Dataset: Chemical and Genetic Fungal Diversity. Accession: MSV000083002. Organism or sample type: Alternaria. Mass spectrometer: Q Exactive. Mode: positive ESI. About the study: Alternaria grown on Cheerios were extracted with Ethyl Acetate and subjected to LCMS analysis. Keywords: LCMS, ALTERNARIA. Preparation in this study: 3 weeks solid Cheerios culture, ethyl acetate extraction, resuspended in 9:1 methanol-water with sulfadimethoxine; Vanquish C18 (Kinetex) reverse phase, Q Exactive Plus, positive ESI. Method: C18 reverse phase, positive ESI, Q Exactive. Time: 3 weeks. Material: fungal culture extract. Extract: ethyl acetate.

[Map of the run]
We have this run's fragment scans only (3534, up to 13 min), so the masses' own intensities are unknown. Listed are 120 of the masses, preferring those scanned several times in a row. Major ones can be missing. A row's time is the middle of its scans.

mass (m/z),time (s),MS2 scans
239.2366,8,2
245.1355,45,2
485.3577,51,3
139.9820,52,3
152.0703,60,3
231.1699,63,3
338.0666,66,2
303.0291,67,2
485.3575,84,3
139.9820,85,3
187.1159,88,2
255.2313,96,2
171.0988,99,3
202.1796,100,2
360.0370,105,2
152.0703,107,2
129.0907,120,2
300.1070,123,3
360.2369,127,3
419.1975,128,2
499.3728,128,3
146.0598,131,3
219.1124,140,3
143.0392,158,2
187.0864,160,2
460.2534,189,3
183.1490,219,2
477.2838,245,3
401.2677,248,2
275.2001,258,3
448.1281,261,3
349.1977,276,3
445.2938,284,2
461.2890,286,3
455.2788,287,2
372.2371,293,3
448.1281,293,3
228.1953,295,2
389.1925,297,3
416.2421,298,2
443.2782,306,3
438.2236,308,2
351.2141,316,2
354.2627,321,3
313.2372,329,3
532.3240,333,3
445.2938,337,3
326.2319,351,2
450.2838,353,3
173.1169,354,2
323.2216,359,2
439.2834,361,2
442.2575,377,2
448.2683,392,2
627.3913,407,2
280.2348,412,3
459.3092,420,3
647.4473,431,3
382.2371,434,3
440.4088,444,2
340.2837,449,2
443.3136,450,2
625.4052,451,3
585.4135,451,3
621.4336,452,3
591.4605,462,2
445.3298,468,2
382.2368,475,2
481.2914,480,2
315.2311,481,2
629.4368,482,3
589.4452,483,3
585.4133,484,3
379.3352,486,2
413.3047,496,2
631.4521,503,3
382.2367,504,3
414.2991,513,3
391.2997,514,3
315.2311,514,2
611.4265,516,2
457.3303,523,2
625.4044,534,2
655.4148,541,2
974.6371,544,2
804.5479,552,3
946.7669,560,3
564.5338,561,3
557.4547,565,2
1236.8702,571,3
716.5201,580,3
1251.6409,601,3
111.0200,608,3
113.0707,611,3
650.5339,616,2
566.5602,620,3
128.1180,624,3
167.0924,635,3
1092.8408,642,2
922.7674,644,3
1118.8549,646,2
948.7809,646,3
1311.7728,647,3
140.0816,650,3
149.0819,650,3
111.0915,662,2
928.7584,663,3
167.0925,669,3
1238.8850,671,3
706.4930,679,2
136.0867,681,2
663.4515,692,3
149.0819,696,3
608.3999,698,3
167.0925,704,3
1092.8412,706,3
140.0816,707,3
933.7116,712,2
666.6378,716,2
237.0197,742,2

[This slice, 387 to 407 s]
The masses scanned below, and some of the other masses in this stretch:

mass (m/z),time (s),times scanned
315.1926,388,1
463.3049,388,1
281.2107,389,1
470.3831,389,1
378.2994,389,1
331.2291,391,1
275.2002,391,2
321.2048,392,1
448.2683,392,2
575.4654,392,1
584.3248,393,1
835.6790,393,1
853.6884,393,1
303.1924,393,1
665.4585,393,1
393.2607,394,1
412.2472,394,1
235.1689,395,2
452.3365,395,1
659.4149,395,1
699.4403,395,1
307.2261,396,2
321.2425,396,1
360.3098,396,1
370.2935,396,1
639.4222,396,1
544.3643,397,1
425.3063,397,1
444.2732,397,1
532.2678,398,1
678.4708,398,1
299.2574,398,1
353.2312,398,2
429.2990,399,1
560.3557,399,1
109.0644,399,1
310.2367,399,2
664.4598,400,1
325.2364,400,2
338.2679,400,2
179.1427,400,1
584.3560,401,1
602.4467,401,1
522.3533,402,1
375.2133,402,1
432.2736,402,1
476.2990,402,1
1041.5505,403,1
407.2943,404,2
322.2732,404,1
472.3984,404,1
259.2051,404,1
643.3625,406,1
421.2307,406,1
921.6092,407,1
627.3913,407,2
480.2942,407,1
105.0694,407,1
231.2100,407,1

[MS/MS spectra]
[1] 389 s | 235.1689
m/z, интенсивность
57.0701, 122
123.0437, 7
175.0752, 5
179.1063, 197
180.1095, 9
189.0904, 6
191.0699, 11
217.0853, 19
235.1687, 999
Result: Likely 3,5-Ditert-butyl-4-hydroxybenzaldehyde, CC(C)(C)c1cc(C=O)cc(C(C)(C)C)c1O (C15H22O2, [M+H]+). Estimated probability 0.88.
Ranked candidates for C15H22O2 [M+H]+:
  3,5-Ditert-butyl-4-hydroxybenzaldehyde, CC(C)(C)c1cc(C=O)cc(C(C)(C)C)c1O: 0.88
  3,5-Di-tert-butylsalicylaldehyde, CC(C)(C)c1cc(C=O)c(O)c(C(C)(C)C)c1: 0.06
  other: 0.06
Peak formulas, by exact mass:
  m/z 57.0701 C4H9+
  m/z 179.1063 C11H15O2+ (C4H8 lost)
  m/z 235.1687 C15H23O2+ (precursor)

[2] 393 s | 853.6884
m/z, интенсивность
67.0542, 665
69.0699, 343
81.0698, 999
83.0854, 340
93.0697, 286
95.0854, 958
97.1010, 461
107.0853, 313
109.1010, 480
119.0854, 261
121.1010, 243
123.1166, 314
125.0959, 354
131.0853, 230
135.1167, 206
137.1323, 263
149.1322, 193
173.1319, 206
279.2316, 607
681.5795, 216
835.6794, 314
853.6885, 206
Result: Losses from the precursor: H2O to 835.6794. Low-mass fragments fit 173.1319 C13H17+, 149.1322 C11H17+, 137.1323 C10H17+, 135.1167 C10H15+, 131.0853 C10H11+, 125.0959 C8H13O+, 123.1166 C9H15+, 119.0854 C9H11+, 109.1010 C8H13+, 107.0853 C8H11+, 97.1010 C7H13+, 95.0854 C7H11+, 93.0697 C7H9+, 83.0854 C6H11+, 81.0698 C6H9+, 69.0699 C5H9+, 67.0542 C5H7+.

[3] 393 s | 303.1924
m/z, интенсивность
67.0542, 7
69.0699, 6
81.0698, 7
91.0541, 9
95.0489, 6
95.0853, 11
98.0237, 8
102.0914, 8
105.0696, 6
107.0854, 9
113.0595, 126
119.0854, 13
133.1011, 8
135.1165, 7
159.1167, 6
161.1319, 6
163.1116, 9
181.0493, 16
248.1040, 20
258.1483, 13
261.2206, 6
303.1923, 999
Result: Low-mass fragments fit 163.1116 C11H15O+, 135.1165 C10H15+, 133.1011 C10H13+, 119.0854 C9H11+, 113.0595 C6H9O2+, 107.0854 C8H11+, 105.0696 C8H9+, 102.0914 C5H12NO+, 98.0237 C4H4NO2+, 95.0853 C7H11+, 95.0489 C6H7O+, 91.0541 C7H7+, 81.0698 C6H9+, 67.0542 C5H7+.

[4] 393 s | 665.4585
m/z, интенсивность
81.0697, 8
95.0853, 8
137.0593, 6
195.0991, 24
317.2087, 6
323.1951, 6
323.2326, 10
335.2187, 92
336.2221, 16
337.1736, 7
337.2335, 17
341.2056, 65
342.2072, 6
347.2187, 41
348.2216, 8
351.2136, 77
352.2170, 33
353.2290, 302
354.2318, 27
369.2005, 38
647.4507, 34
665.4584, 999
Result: Likely formula C36H66O9 ([M+Na]+, ion C36H66NaO9+). Estimated probability 0.91. Class: Fatty Acyls.
Peak formulas, by exact mass:
  m/z 195.0991 C9H16NaO3+
  m/z 335.2187 C18H32NaO4+
  m/z 337.2335 C18H34NaO4+
  m/z 347.2187 C19H32NaO4+
  m/z 351.2136 C18H32NaO5+
  m/z 353.2290 C18H34NaO5+
  m/z 665.4584 C36H66NaO9+ (precursor)

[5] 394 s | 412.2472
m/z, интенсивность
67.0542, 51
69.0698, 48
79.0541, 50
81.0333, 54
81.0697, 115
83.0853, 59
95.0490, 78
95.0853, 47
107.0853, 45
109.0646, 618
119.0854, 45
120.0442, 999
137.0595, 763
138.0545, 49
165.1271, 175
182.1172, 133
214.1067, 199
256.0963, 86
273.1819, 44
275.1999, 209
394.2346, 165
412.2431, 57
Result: Ion formula C25H34NO4+; adduct and structure open. Estimated probability 0.94.
Peak formulas, by exact mass:
  m/z 67.0542 C5H7+
  m/z 69.0698 C5H9+
  m/z 79.0541 C6H7+
  m/z 81.0333 C5H5O+
  m/z 81.0697 C6H9+
  m/z 83.0853 C6H11+
  m/z 95.0490 C6H7O+
  m/z 95.0853 C7H11+
  m/z 107.0853 C8H11+
  m/z 109.0646 C7H9O+
  m/z 119.0854 C9H11+
  m/z 120.0442 C7H6NO+
  m/z 137.0595 C8H9O2+
  m/z 138.0545 C7H8NO2+
  m/z 165.1271 C11H17O+
  m/z 182.1172 C10H16NO2+
  m/z 214.1067 C10H16NO4+
  m/z 256.0963 C15H14NO3+
  m/z 275.1999 C18H27O2+
  m/z 412.2431 C25H34NO4+ (precursor)

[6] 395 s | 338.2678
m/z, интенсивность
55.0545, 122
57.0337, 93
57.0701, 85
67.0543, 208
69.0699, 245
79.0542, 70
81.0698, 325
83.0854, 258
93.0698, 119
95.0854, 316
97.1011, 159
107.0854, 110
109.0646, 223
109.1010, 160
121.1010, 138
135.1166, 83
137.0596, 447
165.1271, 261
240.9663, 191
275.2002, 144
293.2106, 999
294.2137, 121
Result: Ion formula C20H36NO3+; adduct and structure open. Estimated probability 0.99.
Peak formulas, by exact mass:
  m/z 55.0545 C4H7+
  m/z 57.0337 C3H5O+
  m/z 57.0701 C4H9+
  m/z 67.0543 C5H7+
  m/z 69.0699 C5H9+
  m/z 79.0542 C6H7+
  m/z 81.0698 C6H9+
  m/z 83.0854 C6H11+
  m/z 93.0698 C7H9+
  m/z 95.0854 C7H11+
  m/z 97.1011 C7H13+
  m/z 107.0854 C8H11+
  m/z 109.0646 C7H9O+
  m/z 109.1010 C8H13+
  m/z 135.1166 C10H15+
  m/z 137.0596 C8H9O2+
  m/z 165.1271 C11H17O+
  m/z 275.2002 C18H27O2+
  m/z 293.2106 C18H29O3+ (C2H7N lost)

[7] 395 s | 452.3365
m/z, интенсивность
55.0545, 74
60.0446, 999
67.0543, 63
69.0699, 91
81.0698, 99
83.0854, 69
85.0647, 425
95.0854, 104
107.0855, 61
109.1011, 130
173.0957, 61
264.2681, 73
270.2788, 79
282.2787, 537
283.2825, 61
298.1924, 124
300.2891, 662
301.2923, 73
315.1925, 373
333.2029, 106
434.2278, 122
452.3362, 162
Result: Ion formula probably C26H46NO5+. Estimated probability 0.88.
Peak formulas, by exact mass:
  m/z 55.0545 C4H7+
  m/z 60.0446 C2H6NO+
  m/z 67.0543 C5H7+
  m/z 69.0699 C5H9+
  m/z 81.0698 C6H9+
  m/z 83.0854 C6H11+
  m/z 85.0647 C5H9O+
  m/z 95.0854 C7H11+
  m/z 107.0855 C8H11+
  m/z 109.1011 C8H13+
  m/z 173.0957 C12H13O+
  m/z 264.2681 C18H34N+
  m/z 270.2788 C17H36NO+
  m/z 282.2787 C18H36NO+
  m/z 300.2891 C18H38NO2+
  m/z 452.3362 C26H46NO5+ (precursor)

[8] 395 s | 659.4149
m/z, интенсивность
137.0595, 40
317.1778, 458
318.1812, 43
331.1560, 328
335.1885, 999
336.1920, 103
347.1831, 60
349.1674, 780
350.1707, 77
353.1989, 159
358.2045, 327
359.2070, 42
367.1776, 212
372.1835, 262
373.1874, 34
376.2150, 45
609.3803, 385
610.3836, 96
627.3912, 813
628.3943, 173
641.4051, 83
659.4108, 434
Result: Tentative formulas, best first: C39H55N4O5+ 0.19.

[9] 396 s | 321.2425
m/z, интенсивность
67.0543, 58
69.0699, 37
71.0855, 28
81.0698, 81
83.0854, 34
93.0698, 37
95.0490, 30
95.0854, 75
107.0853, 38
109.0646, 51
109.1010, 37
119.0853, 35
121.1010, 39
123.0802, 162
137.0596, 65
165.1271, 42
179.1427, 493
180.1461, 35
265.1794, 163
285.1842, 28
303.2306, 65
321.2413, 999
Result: A weak lead: FA 20:4;O, C20H32O3, [M+H]+. Estimated probability 0.52.
Peak formulas, by exact mass:
  m/z 67.0543 C5H7+
  m/z 69.0699 C5H9+
  m/z 71.0855 C5H11+
  m/z 81.0698 C6H9+
  m/z 83.0854 C6H11+
  m/z 93.0698 C7H9+
  m/z 95.0490 C6H7O+
  m/z 95.0854 C7H11+
  m/z 107.0853 C8H11+
  m/z 109.0646 C7H9O+
  m/z 109.1010 C8H13+
  m/z 119.0853 C9H11+
  m/z 123.0802 C8H11O+
  m/z 137.0596 C8H9O2+
  m/z 165.1271 C11H17O+
  m/z 179.1427 C12H19O+
  m/z 265.1794 C16H25O3+ (C4H8 lost)
  m/z 303.2306 C20H31O2+ (H2O lost)
  m/z 321.2413 C20H33O3+ (precursor)

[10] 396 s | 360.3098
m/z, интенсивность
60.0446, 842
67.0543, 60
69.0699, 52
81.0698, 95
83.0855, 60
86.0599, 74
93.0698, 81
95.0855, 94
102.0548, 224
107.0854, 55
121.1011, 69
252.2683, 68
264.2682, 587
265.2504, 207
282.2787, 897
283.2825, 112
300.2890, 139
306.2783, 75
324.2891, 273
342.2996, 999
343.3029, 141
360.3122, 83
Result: [M+H]+ of Cer 20:0;O3, C20H41NO4; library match, given at the level the spectrum supports.
Peak formulas, by exact mass:
  m/z 60.0446 C2H6NO+
  m/z 67.0543 C5H7+
  m/z 69.0699 C5H9+
  m/z 81.0698 C6H9+
  m/z 83.0855 C6H11+
  m/z 86.0599 C4H8NO+
  m/z 93.0698 C7H9+
  m/z 95.0855 C7H11+
  m/z 102.0548 C4H8NO2+
  m/z 107.0854 C8H11+
  m/z 252.2683 C17H34N+
  m/z 264.2682 C18H34N+
  m/z 282.2787 C18H36NO+ (C2H6O3 lost)
  m/z 300.2890 C18H38NO2+ (C2H4O2 lost)
  m/z 306.2783 C20H36NO+ (3 H2O lost)
  m/z 324.2891 C20H38NO2+ (2 H2O lost)
  m/z 342.2996 C20H40NO3+ (H2O lost)
  m/z 360.3122 C20H42NO4+ (precursor)

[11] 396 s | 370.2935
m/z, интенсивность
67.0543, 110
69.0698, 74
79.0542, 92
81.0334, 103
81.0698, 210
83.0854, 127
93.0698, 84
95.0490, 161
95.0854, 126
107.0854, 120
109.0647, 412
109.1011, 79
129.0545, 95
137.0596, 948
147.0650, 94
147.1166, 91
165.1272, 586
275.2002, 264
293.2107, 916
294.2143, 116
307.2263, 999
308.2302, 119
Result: Likely formula C21H36O4 ([M+NH4]+, ion C21H40NO4+). Estimated probability 0.97.
Peak formulas, by exact mass:
  m/z 67.0543 C5H7+
  m/z 69.0698 C5H9+
  m/z 79.0542 C6H7+
  m/z 81.0334 C5H5O+
  m/z 81.0698 C6H9+
  m/z 83.0854 C6H11+
  m/z 93.0698 C7H9+
  m/z 95.0490 C6H7O+
  m/z 95.0854 C7H11+
  m/z 107.0854 C8H11+
  m/z 109.0647 C7H9O+
  m/z 109.1011 C8H13+
  m/z 129.0545 C6H9O3+
  m/z 137.0596 C8H9O2+
  m/z 147.0650 C6H11O4+
  m/z 147.1166 C11H15+
  m/z 165.1272 C11H17O+
  m/z 275.2002 C18H27O2+
  m/z 293.2107 C18H29O3+
  m/z 307.2263 C19H31O3+

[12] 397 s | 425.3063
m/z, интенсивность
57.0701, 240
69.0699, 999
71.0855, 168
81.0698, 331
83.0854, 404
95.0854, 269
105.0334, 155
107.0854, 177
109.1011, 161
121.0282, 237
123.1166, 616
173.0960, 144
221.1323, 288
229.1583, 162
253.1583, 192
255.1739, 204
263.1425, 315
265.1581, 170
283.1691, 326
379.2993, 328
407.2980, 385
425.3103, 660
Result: Low-mass fragments fit 123.1166 C9H15+, 109.1011 C8H13+, 107.0854 C8H11+, 95.0854 C7H11+, 83.0854 C6H11+, 81.0698 C6H9+, 71.0855 C5H11+, 69.0699 C5H9+, 57.0701 C4H9+.

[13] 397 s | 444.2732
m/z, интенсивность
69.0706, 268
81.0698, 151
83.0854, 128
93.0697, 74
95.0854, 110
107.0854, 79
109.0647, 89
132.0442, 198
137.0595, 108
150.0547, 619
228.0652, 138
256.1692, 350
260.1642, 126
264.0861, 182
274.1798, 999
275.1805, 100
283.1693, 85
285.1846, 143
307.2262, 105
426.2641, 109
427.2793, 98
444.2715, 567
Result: Ion formula C26H38NO5+; adduct and structure open. Estimated probability 0.95.
Peak formulas, by exact mass:
  m/z 69.0706 C5H9+
  m/z 81.0698 C6H9+
  m/z 83.0854 C6H11+
  m/z 93.0697 C7H9+
  m/z 95.0854 C7H11+
  m/z 107.0854 C8H11+
  m/z 109.0647 C7H9O+
  m/z 132.0442 C8H6NO+
  m/z 137.0595 C8H9O2+
  m/z 150.0547 C8H8NO2+
  m/z 228.0652 C13H10NO3+
  m/z 256.1692 C17H22NO+
  m/z 260.1642 C16H22NO2+
  m/z 264.0861 C13H14NO5+
  m/z 274.1798 C17H24NO2+
  m/z 283.1693 C19H23O2+
  m/z 285.1846 C19H25O2+
  m/z 307.2262 C19H31O3+
  m/z 426.2641 C26H36NO4+ (H2O lost)
  m/z 444.2715 C26H38NO5+ (precursor)

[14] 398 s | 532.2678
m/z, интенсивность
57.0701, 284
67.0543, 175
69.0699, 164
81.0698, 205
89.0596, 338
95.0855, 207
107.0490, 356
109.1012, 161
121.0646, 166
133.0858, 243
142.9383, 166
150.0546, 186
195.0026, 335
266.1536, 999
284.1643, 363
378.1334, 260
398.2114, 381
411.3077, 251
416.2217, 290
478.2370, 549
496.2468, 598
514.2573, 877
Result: Losses from the precursor: H2O to 514.2573, 2 H2O to 496.2468, 3 H2O to 478.2370. Low-mass fragments fit 133.0858 C6H13O3+, 121.0646 C8H9O+, 109.1012 C8H13+, 107.0490 C7H7O+, 95.0855 C7H11+, 89.0596 C4H9O2+, 81.0698 C6H9+, 69.0699 C5H9+, 67.0543 C5H7+, 57.0701 C4H9+. Tentative formulas, best first: C24H42N3O8S+ 0.13.

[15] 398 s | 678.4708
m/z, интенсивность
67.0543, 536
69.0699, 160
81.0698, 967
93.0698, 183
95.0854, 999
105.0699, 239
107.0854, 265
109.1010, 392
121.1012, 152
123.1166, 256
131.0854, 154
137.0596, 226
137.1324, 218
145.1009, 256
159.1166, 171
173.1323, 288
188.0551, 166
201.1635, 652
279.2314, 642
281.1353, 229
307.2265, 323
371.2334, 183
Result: Tentative formulas, best first: C42H64NO6+ 0.61. Under C42H64NO6+: assigned ions: 307.2265 C19H31O3+, 279.2314 C18H31O2+, 201.1635 C15H21+, 188.0551 C7H10NO5+, 173.1323 C13H17+, 159.1166 C12H15+, 145.1009 C11H13+, 137.1324 C10H17+, 137.0596 C8H9O2+, 131.0854 C10H11+, 123.1166 C9H15+, 109.1010 C8H13+, 107.0854 C8H11+, 105.0699 C8H9+, 95.0854 C7H11+, 93.0698 C7H9+, 81.0698 C6H9+, 69.0699 C5H9+, 67.0543 C5H7+.

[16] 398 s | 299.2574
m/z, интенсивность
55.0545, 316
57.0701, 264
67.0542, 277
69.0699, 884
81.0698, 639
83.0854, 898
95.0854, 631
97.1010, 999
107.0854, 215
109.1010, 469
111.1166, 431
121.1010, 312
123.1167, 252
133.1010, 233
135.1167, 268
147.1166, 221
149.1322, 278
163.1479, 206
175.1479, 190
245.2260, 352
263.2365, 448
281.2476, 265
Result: Ion formula C18H35O3+; adduct and structure open. Estimated probability 1.00.
Peak formulas, by exact mass:
  m/z 55.0545 C4H7+
  m/z 57.0701 C4H9+
  m/z 67.0542 C5H7+
  m/z 69.0699 C5H9+
  m/z 81.0698 C6H9+
  m/z 83.0854 C6H11+
  m/z 95.0854 C7H11+
  m/z 97.1010 C7H13+
  m/z 107.0854 C8H11+
  m/z 109.1010 C8H13+
  m/z 111.1166 C8H15+
  m/z 123.1167 C9H15+
  m/z 133.1010 C10H13+
  m/z 135.1167 C10H15+
  m/z 147.1166 C11H15+
  m/z 149.1322 C11H17+
  m/z 163.1479 C12H19+
  m/z 245.2260 C18H29+ (3 H2O lost)
  m/z 263.2365 C18H31O+ (2 H2O lost)
  m/z 281.2476 C18H33O2+ (H2O lost)

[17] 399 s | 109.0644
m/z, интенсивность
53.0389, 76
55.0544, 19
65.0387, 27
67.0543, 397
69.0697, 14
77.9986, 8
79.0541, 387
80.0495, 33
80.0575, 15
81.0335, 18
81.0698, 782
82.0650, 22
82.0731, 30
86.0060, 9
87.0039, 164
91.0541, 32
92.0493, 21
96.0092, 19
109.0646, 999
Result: Ion formula C7H9O+; adduct and structure open. Estimated probability 1.00.
Peak formulas, by exact mass:
  m/z 53.0389 C4H5+ (C3H4O lost)
  m/z 67.0543 C5H7+ (C2H2O lost)
  m/z 79.0541 C6H7+ (CH2O lost)
  m/z 81.0698 C6H9+ (CO lost)
  m/z 91.0541 C7H7+ (H2O lost)
  m/z 109.0646 C7H9O+ (precursor)

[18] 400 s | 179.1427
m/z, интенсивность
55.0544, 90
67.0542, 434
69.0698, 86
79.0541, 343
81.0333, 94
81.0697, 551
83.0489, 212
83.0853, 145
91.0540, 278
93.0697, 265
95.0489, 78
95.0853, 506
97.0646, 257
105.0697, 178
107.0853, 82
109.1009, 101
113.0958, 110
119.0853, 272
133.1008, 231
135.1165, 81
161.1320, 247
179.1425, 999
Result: Ion formula C12H19O+; adduct and structure open. Estimated probability 1.00.
Peak formulas, by exact mass:
  m/z 55.0544 C4H7+
  m/z 67.0542 C5H7+
  m/z 69.0698 C5H9+
  m/z 79.0541 C6H7+
  m/z 81.0333 C5H5O+ (C7H14 lost)
  m/z 81.0697 C6H9+ (C6H10O lost)
  m/z 83.0489 C5H7O+ (C7H12 lost)
  m/z 83.0853 C6H11+ (C6H8O lost)
  m/z 91.0540 C7H7+ (C5H12O lost)
  m/z 93.0697 C7H9+ (C5H10O lost)
  m/z 95.0489 C6H7O+ (C6H12 lost)
  m/z 95.0853 C7H11+ (C5H8O lost)
  m/z 97.0646 C6H9O+ (C6H10 lost)
  m/z 105.0697 C8H9+ (C4H10O lost)
  m/z 107.0853 C8H11+ (C4H8O lost)
  m/z 109.1009 C8H13+ (C4H6O lost)
  m/z 113.0958 C7H13O+ (C5H6 lost)
  m/z 119.0853 C9H11+ (C3H8O lost)
  m/z 133.1008 C10H13+ (C2H6O lost)
  m/z 135.1165 C10H15+ (C2H4O lost)
  m/z 161.1320 C12H17+ (H2O lost)
  m/z 179.1425 C12H19O+ (precursor)

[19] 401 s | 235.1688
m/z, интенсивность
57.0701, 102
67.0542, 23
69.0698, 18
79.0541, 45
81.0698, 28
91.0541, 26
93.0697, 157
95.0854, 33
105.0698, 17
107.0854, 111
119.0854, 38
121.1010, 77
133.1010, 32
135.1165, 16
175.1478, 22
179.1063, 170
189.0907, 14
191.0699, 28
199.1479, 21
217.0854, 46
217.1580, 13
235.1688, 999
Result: Ion formula C15H23O2+; adduct and structure open. Estimated probability 1.00.
Peak formulas, by exact mass:
  m/z 57.0701 C4H9+
  m/z 67.0542 C5H7+
  m/z 69.0698 C5H9+
  m/z 79.0541 C6H7+
  m/z 81.0698 C6H9+
  m/z 91.0541 C7H7+
  m/z 93.0697 C7H9+
  m/z 95.0854 C7H11+
  m/z 105.0698 C8H9+
  m/z 107.0854 C8H11+
  m/z 119.0854 C9H11+
  m/z 133.1010 C10H13+
  m/z 135.1165 C10H15+
  m/z 175.1478 C13H19+ (C2H4O2 lost)
  m/z 179.1063 C11H15O2+ (C4H8 lost)
  m/z 199.1479 C15H19+ (2 H2O lost)
  m/z 217.1580 C15H21O+ (H2O lost)
  m/z 235.1688 C15H23O2+ (precursor)

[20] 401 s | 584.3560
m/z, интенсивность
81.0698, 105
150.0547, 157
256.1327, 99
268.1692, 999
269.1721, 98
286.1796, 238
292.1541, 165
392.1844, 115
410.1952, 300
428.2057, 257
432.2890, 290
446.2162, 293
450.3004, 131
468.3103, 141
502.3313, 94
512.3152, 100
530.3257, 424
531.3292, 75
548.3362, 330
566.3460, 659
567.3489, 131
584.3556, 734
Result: Ion formula probably C34H50NO7+. Estimated probability 0.77.
Peak formulas, by exact mass:
  m/z 81.0698 C6H9+
  m/z 150.0547 C8H8NO2+
  m/z 256.1327 C16H18NO2+
  m/z 268.1692 C18H22NO+
  m/z 286.1796 C18H24NO2+
  m/z 292.1541 C16H22NO4+
  m/z 410.1952 C24H28NO5+
  m/z 428.2057 C24H30NO6+
  m/z 432.2890 C29H38NO2+
  m/z 446.2162 C24H32NO7+
  m/z 450.3004 C29H40NO3+
  m/z 468.3103 C29H42NO4+
  m/z 502.3313 C33H44NO3+
  m/z 512.3152 C34H42NO3+
  m/z 530.3257 C34H44NO4+ (3 H2O lost)
  m/z 548.3362 C34H46NO5+ (2 H2O lost)
  m/z 566.3460 C34H48NO6+ (H2O lost)
  m/z 584.3556 C34H50NO7+ (precursor)

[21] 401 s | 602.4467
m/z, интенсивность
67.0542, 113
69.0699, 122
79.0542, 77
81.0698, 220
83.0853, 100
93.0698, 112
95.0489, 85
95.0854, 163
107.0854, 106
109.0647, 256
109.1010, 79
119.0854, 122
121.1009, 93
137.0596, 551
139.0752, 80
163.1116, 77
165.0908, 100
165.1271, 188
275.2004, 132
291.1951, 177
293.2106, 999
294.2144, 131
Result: Low-mass fragments fit 165.1271 C11H17O+, 165.0908 C10H13O2+, 163.1116 C11H15O+, 139.0752 C8H11O2+, 137.0596 C8H9O2+, 119.0854 C9H11+, 109.1010 C8H13+, 109.0647 C7H9O+, 107.0854 C8H11+, 95.0854 C7H11+, 95.0489 C6H7O+, 93.0698 C7H9+, 83.0853 C6H11+, 81.0698 C6H9+, 79.0542 C6H7+, 69.0699 C5H9+, 67.0542 C5H7+.

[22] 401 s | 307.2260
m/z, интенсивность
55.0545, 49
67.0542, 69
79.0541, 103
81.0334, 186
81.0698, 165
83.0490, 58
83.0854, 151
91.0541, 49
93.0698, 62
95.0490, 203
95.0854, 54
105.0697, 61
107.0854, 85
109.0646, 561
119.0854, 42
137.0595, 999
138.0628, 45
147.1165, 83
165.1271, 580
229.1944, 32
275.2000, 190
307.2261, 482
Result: Ion formula C19H31O3+; adduct and structure open. Estimated probability 1.00.
Peak formulas, by exact mass:
  m/z 55.0545 C4H7+
  m/z 67.0542 C5H7+
  m/z 79.0541 C6H7+
  m/z 81.0334 C5H5O+
  m/z 81.0698 C6H9+
  m/z 83.0490 C5H7O+
  m/z 83.0854 C6H11+
  m/z 91.0541 C7H7+
  m/z 93.0698 C7H9+
  m/z 95.0490 C6H7O+
  m/z 95.0854 C7H11+
  m/z 105.0697 C8H9+
  m/z 107.0854 C8H11+
  m/z 109.0646 C7H9O+
  m/z 119.0854 C9H11+
  m/z 137.0595 C8H9O2+
  m/z 147.1165 C11H15+
  m/z 165.1271 C11H17O+
  m/z 275.2000 C18H27O2+ (CH4O lost)
  m/z 307.2261 C19H31O3+ (precursor)

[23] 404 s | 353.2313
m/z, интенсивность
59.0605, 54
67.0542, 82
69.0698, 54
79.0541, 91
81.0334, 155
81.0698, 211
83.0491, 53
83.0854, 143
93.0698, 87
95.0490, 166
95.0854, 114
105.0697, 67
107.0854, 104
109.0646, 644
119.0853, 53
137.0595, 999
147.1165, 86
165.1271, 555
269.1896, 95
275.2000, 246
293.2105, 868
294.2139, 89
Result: Likely formula C20H32O5 ([M+H]+, ion C20H33O5+). Estimated probability 0.84.
Peak formulas, by exact mass:
  m/z 67.0542 C5H7+
  m/z 69.0698 C5H9+
  m/z 79.0541 C6H7+
  m/z 81.0334 C5H5O+
  m/z 81.0698 C6H9+
  m/z 83.0491 C5H7O+
  m/z 83.0854 C6H11+
  m/z 93.0698 C7H9+
  m/z 95.0490 C6H7O+
  m/z 95.0854 C7H11+
  m/z 105.0697 C8H9+
  m/z 107.0854 C8H11+
  m/z 109.0646 C7H9O+
  m/z 119.0853 C9H11+
  m/z 137.0595 C8H9O2+
  m/z 147.1165 C11H15+
  m/z 165.1271 C11H17O+
  m/z 269.1896 C19H25O+
  m/z 275.2000 C18H27O2+ (C2H6O3 lost)
  m/z 293.2105 C18H29O3+ (C2H4O2 lost)

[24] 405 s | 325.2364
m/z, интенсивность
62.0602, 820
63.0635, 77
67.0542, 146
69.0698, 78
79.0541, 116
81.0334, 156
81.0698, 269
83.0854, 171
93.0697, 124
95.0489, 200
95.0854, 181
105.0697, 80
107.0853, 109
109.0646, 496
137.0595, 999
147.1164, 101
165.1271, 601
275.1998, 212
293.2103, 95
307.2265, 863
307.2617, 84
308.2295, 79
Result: Likely formula C19H32O4 ([M+H]+, ion C19H33O4+). Estimated probability 0.93.
Peak formulas, by exact mass:
  m/z 67.0542 C5H7+
  m/z 69.0698 C5H9+
  m/z 79.0541 C6H7+
  m/z 81.0334 C5H5O+
  m/z 81.0698 C6H9+
  m/z 83.0854 C6H11+
  m/z 93.0697 C7H9+
  m/z 95.0489 C6H7O+
  m/z 95.0854 C7H11+
  m/z 105.0697 C8H9+
  m/z 107.0853 C8H11+
  m/z 109.0646 C7H9O+
  m/z 137.0595 C8H9O2+
  m/z 147.1164 C11H15+
  m/z 165.1271 C11H17O+
  m/z 275.1998 C18H27O2+
  m/z 293.2103 C18H29O3+ (CH4O lost)
  m/z 307.2265 C19H31O3+ (H2O lost)

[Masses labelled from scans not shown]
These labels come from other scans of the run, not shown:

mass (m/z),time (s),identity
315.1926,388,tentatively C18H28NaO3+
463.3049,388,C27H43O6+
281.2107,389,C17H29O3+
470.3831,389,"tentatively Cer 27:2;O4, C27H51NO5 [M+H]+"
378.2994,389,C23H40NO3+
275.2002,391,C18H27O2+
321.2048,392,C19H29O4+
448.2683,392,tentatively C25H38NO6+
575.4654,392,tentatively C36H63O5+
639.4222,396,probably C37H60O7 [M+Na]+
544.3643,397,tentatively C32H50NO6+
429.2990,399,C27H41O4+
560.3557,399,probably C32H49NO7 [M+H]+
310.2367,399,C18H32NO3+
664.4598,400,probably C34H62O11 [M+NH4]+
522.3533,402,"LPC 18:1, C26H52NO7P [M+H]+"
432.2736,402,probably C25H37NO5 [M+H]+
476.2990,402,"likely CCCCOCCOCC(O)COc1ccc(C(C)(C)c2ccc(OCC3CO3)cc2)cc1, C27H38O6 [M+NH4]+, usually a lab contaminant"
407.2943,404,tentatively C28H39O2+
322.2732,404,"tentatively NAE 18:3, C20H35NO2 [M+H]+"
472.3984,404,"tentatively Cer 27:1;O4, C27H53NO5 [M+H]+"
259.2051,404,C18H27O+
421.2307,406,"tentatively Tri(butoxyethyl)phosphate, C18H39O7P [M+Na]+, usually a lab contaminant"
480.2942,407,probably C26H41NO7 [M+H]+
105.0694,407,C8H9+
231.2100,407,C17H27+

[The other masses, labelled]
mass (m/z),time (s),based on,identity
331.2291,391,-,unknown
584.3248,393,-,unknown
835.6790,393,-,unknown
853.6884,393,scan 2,unknown
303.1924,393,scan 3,unknown
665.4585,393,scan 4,probably C36H66O9 [M+Na]+
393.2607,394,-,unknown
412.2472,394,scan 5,C25H34NO4+
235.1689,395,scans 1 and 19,"likely 3,5-Ditert-butyl-4-hydroxybenzaldehyde, C15H22O2 [M+H]+, usually a lab contaminant"
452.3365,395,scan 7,tentatively C26H46NO5+
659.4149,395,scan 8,unknown
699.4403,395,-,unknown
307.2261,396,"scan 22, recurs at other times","C19H31O3+ (perhaps background, or a peak's tail)"
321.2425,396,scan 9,"tentatively FA 20:4;O, C20H32O3 [M+H]+"
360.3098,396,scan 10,"putatively Cer 20:0;O3, C20H41NO4 [M+H]+"
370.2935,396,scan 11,probably C21H36O4 [M+NH4]+
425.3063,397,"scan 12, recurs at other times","unknown (perhaps background, or a peak's tail)"
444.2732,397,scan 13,C26H38NO5+
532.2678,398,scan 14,unknown
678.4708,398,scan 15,unknown
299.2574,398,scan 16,C18H35O3+
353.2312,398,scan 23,probably C20H32O5 [M+H]+
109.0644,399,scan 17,C7H9O+
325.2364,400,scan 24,probably C19H32O4 [M+H]+
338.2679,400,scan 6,C20H36NO3+
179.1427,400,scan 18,C12H19O+
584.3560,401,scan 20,tentatively C34H50NO7+
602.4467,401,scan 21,unknown
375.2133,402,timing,probably [M+Na]+ of the molecule that gives 353.2312 (C20H32O5)
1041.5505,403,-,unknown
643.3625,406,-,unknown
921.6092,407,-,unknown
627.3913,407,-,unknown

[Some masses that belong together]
- At 398 s, 2 masses probably come from one molecule, C20H32O5: 353.2312 [M+H]+ and 375.2133 [M+Na]+.